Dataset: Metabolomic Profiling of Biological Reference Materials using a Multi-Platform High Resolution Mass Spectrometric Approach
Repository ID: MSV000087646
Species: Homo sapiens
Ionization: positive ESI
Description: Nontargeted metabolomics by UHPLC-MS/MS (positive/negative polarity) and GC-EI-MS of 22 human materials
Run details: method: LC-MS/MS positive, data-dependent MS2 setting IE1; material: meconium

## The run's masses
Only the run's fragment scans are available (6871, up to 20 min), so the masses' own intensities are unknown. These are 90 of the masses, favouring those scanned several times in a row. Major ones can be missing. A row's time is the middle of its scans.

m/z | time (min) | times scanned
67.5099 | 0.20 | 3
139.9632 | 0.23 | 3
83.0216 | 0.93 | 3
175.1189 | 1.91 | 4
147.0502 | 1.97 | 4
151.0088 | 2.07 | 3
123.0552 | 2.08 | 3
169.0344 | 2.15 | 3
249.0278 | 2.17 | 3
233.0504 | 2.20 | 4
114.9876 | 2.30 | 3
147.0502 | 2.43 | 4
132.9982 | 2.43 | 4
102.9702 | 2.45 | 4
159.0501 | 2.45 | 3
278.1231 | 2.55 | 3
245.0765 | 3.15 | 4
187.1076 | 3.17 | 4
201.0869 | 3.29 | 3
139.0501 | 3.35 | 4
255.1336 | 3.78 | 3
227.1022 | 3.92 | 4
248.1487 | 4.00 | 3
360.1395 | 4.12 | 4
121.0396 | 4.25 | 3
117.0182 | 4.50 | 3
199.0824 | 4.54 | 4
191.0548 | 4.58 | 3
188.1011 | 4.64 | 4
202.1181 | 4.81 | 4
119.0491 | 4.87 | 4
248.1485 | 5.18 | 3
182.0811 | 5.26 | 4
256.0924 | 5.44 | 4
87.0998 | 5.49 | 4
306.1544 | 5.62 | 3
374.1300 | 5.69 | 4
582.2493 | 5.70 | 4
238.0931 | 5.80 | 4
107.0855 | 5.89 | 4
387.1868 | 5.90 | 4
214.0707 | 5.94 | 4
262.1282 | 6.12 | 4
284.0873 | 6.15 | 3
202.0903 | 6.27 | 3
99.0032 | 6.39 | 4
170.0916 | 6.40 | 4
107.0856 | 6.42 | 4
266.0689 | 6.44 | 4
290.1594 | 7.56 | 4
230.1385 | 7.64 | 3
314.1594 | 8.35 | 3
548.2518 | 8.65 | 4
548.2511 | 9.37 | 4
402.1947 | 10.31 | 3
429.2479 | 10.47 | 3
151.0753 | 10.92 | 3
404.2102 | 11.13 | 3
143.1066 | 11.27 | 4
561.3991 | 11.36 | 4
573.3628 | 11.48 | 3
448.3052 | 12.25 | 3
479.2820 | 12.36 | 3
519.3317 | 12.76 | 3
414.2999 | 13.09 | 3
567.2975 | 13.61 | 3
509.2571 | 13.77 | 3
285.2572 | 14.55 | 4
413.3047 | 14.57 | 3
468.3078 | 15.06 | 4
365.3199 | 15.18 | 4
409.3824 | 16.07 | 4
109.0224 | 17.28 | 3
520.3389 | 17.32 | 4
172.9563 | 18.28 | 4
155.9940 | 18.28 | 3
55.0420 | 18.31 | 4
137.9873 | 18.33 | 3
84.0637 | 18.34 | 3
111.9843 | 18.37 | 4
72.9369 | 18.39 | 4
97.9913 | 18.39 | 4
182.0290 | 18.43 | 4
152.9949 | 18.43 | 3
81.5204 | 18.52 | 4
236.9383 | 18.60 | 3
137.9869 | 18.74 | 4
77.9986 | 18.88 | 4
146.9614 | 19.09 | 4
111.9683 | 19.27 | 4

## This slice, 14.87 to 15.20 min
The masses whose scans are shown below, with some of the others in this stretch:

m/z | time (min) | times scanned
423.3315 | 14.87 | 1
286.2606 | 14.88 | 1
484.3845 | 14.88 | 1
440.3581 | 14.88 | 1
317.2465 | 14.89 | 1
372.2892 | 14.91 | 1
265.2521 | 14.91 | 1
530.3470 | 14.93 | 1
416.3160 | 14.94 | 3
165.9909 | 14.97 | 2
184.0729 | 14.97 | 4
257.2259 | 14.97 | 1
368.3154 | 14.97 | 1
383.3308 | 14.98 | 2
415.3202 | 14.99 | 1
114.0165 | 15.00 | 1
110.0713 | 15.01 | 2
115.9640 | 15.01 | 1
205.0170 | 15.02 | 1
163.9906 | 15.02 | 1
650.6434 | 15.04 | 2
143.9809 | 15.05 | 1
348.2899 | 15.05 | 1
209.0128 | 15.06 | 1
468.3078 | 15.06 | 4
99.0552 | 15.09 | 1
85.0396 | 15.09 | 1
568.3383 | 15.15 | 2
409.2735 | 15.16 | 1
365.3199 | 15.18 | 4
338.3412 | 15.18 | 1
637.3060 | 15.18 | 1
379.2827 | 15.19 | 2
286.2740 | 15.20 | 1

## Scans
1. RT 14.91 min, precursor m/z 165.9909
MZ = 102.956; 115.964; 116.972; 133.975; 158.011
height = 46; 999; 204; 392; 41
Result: Reads as inorganic or metal-containing ion. (p = 0.80)

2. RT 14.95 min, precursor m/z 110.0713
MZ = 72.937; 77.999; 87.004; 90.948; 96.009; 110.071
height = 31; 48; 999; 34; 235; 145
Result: Best ion formula, uncertain: C5H8N3+. This scan alone may not settle the call. Much of the strong signal is not assigned to this ion.

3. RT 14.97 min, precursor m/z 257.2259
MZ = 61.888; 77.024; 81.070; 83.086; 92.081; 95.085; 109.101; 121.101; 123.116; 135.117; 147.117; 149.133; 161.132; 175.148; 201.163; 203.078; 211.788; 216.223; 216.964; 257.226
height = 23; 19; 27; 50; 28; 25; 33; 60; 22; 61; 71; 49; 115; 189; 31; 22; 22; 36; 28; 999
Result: Composition C19H29+; not identified further. (p = 1.00).
Assigned peaks:
81.070 C6H9+
83.086 C6H11+
95.085 C7H11+
109.101 C8H13+
121.101 C9H13+
123.116 C9H15+
135.117 C10H15+
147.117 C11H15+
149.133 C11H17+
161.132 C12H17+ loss of C7H12
175.148 C13H19+ loss of C6H10
201.163 C15H21+ loss of C4H8
257.226 C19H29+ precursor
Chance of each structure:
Androstane-3,17-diol, CC12CCC3C(CCC4CC(O)CCC43C)C1CCC2O as [M+H-2H2O]+ (8%)
CC12CCCC1C1CC=C3CC(O)CCC3(C)C1CC2 as [M+H-H2O]+ (8%)
CC12CCCC=C1CCC1C2CCC2(C)C(O)CCC12 as [M+H-H2O]+ (8%)
other (76%)

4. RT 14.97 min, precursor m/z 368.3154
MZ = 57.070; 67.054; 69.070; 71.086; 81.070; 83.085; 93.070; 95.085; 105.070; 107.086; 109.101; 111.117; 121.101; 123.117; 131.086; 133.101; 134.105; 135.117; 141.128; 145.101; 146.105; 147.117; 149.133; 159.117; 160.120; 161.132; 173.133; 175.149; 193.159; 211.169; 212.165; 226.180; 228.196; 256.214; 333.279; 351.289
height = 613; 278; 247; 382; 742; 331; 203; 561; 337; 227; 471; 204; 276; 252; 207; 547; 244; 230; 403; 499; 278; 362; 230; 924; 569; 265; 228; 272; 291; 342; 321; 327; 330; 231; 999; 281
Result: Best ion formula, uncertain: C22H42NO3+. (p = 0.68).
Assigned peaks:
57.070 C4H9+
67.054 C5H7+
69.070 C5H9+
71.086 C5H11+
81.070 C6H9+
83.085 C6H11+
93.070 C7H9+
95.085 C7H11+
105.070 C8H9+
107.086 C8H11+
109.101 C8H13+
111.117 C8H15+
121.101 C9H13+
123.117 C9H15+
131.086 C10H11+
133.101 C10H13+
135.117 C10H15+
141.128 C9H17O+
145.101 C11H13+
147.117 C11H15+
149.133 C11H17+
159.117 C12H15+
161.132 C12H17+
173.133 C13H17+
175.149 C13H19+
193.159 C13H21O+
211.169 C13H23O2+
212.165 C12H22NO2+
226.180 C13H24NO2+
228.196 C13H26NO2+
333.279 C22H37O2+ loss of H2O + NH3
351.289 C22H39O3+ loss of NH3

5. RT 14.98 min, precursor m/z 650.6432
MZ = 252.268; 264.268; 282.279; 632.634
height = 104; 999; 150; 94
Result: Lipid: Cer 18:1;O2/24:0 (C42H83NO3, [M+H]+).
Assigned peaks:
252.268 C17H34N+
264.268 C18H34N+
282.279 C18H36NO+
632.634 C42H82NO2+ loss of H2O

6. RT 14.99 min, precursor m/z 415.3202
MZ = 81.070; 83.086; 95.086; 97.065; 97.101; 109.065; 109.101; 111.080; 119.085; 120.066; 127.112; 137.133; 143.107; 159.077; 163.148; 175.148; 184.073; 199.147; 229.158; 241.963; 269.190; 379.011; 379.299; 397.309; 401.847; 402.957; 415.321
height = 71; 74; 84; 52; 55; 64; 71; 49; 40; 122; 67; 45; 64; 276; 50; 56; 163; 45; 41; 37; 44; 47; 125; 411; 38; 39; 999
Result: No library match. No formula scored well. Neutral losses: H2O to 397.309, 2 H2O to 379.299. Low-mass fragments fit 163.148 C12H19+, 159.077 C6H11N2O3+, 143.107 C8H15O2+, 137.133 C10H17+, 127.112 C8H15O+, 120.066 C4H10NO3+, 119.085 C9H11+, 111.080 C7H11O+, 109.101 C8H13+, 109.065 C7H9O+, 97.101 C7H13+, 97.065 C6H9O+, 95.086 C7H11+, 83.086 C6H11+, 81.070 C6H9+.

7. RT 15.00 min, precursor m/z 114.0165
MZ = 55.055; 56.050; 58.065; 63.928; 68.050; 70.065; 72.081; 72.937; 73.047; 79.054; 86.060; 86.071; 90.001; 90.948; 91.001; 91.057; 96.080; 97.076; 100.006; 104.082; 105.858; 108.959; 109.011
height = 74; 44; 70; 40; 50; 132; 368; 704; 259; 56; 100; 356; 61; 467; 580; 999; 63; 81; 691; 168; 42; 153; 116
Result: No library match. No formula scored well.

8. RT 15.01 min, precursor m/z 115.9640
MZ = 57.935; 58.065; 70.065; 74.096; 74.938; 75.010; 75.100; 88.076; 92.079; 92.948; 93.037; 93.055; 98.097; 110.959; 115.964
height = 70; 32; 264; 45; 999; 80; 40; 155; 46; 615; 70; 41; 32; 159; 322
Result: Reads as inorganic or metal-containing ion. (p = 0.80)

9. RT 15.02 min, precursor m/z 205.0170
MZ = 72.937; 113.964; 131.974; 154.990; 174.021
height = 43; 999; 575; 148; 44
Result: Reads as inorganic or metal-containing ion. (p = 0.80)

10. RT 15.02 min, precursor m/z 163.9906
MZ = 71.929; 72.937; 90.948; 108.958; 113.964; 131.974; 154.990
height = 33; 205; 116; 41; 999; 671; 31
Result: Reads as inorganic or metal-containing ion. (p = 0.80)

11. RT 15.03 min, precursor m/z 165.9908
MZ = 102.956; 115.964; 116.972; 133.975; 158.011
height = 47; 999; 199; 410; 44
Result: Reads as inorganic or metal-containing ion. (p = 0.80)

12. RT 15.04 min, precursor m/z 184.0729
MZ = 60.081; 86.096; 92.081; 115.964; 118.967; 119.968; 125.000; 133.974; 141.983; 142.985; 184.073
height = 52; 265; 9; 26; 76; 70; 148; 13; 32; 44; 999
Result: Composition C5H15NO4P+; not identified further. (p = 1.00).
Assigned peaks:
60.081 C3H10N+
86.096 C5H12N+ loss of H3PO4
125.000 C2H6O4P+ loss of C3H9N
184.073 C5H15NO4P+ precursor

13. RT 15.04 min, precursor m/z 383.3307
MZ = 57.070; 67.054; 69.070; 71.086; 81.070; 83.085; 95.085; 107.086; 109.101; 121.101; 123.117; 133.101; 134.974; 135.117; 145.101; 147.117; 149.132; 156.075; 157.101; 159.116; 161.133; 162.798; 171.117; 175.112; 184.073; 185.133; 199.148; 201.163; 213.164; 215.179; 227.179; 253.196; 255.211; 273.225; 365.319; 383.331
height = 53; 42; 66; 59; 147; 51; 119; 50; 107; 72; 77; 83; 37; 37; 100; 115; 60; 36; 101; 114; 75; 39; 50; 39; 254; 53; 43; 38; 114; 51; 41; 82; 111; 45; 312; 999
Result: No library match. No formula scored well. Low-mass fragments fit 171.117 C13H15+, 161.133 C12H17+, 159.116 C12H15+, 157.101 C12H13+, 149.132 C11H17+, 147.117 C11H15+, 145.101 C11H13+, 135.117 C10H15+, 133.101 C10H13+, 123.117 C9H15+, 121.101 C9H13+, 109.101 C8H13+, 107.086 C8H11+, 95.085 C7H11+, 83.085 C6H11+, 81.070 C6H9+, 71.086 C5H11+, 69.070 C5H9+, 67.054 C5H7+, 57.070 C4H9+.

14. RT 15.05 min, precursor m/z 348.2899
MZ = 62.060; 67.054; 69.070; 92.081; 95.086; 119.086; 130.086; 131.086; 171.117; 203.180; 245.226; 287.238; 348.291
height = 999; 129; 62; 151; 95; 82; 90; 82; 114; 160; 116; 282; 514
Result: Level 3: NAE 20:4 | C22H37NO2 | [M+H]+. Double-bond position and branching are not determined.
Assigned peaks:
62.060 C2H8NO+
67.054 C5H7+
69.070 C5H9+
95.086 C7H11+
119.086 C9H11+
130.086 C6H12NO2+
131.086 C10H11+
171.117 C13H15+
203.180 C15H23+
245.226 C18H29+
287.238 C20H31O+ loss of C2H7NO
348.291 C22H38NO2+ precursor

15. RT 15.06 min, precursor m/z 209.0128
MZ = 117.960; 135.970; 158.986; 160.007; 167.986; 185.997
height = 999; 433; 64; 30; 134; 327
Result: Reads as inorganic or metal-containing ion. (p = 0.80)

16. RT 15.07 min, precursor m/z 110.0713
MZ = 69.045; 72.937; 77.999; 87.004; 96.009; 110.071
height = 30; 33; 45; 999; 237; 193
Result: Best ion formula, uncertain: C5H8N3+. This scan alone may not settle the call. Much of the strong signal is not assigned to this ion.

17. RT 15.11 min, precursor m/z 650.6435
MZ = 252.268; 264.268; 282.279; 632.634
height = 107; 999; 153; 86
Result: ceramide; Cer 18:1;O2/24:0; C42H83NO3; [M+H]+. Double-bond positions are not determined.
Assigned peaks:
252.268 C17H34N+
264.268 C18H34N+
282.279 C18H36NO+
632.634 C42H82NO2+ loss of H2O

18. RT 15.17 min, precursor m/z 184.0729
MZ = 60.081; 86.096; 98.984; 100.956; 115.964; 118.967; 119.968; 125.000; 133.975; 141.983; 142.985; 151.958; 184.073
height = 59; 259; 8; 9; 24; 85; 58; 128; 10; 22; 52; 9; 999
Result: Composition C5H15NO4P+; not identified further. (p = 1.00). Likely class: Organonitrogen compounds.
Assigned peaks:
60.081 C3H10N+
86.096 C5H12N+ loss of H3PO4
125.000 C2H6O4P+ loss of C3H9N
184.073 C5H15NO4P+ precursor

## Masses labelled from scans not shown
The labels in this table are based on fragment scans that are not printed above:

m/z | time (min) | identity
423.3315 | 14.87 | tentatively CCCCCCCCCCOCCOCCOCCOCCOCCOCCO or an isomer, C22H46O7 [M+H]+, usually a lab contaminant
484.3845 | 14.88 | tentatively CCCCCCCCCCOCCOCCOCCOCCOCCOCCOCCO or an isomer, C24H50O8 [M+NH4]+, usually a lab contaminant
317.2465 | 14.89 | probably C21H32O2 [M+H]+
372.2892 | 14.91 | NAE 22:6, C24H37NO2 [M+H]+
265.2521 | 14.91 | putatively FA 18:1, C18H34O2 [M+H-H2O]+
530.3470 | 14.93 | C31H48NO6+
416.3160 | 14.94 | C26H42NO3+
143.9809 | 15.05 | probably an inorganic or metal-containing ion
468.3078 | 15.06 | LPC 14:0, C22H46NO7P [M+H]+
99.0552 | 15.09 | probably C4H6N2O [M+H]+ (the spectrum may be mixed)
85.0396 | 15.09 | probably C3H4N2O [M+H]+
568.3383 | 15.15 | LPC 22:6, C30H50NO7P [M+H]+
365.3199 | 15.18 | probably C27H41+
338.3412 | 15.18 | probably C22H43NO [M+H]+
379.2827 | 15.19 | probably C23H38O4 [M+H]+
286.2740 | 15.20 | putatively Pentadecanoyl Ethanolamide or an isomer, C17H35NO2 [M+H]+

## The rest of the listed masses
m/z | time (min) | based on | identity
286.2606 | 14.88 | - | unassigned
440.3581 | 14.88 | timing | probably [M+NH4]+ of the molecule that gives 423.3315 (tentatively CCCCCCCCCCOCCOCCOCCOCCOCCOCCO or an isomer), usually a lab contaminant
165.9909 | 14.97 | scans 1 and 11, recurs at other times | probably an inorganic or metal-containing ion (perhaps background, or a peak's tail)
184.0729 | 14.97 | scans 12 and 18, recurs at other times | C5H15NO4P+ (perhaps background, or a peak's tail)
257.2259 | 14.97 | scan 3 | C19H29+
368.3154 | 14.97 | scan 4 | tentatively C22H42NO3+
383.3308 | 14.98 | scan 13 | unassigned
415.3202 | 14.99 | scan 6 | unassigned
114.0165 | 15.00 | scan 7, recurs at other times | unassigned (perhaps background, or a peak's tail)
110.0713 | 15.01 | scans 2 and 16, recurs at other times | tentatively C5H8N3+ (the spectrum may be mixed) (perhaps background, or a peak's tail)
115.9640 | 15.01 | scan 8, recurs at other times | probably an inorganic or metal-containing ion (perhaps background, or a peak's tail)
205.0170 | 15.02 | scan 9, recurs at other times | probably an inorganic or metal-containing ion (perhaps background, or a peak's tail)
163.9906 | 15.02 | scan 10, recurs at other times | probably an inorganic or metal-containing ion (perhaps background, or a peak's tail)
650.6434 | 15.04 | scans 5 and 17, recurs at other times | Cer 18:1;O2/24:0, C42H83NO3 [M+H]+ (perhaps background, or a peak's tail)
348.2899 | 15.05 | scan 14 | NAE 20:4, C22H37NO2 [M+H]+
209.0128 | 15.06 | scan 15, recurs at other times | probably an inorganic or metal-containing ion (perhaps background, or a peak's tail)
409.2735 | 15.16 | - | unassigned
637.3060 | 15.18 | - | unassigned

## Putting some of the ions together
- At 14.87 min, 2 masses probably come from one molecule, tentatively CCCCCCCCCCOCCOCCOCCOCCOCCOCCO or an isomer (C22H46O7), usually a lab contaminant: 423.3315 [M+H]+ and 440.3581 [M+NH4]+.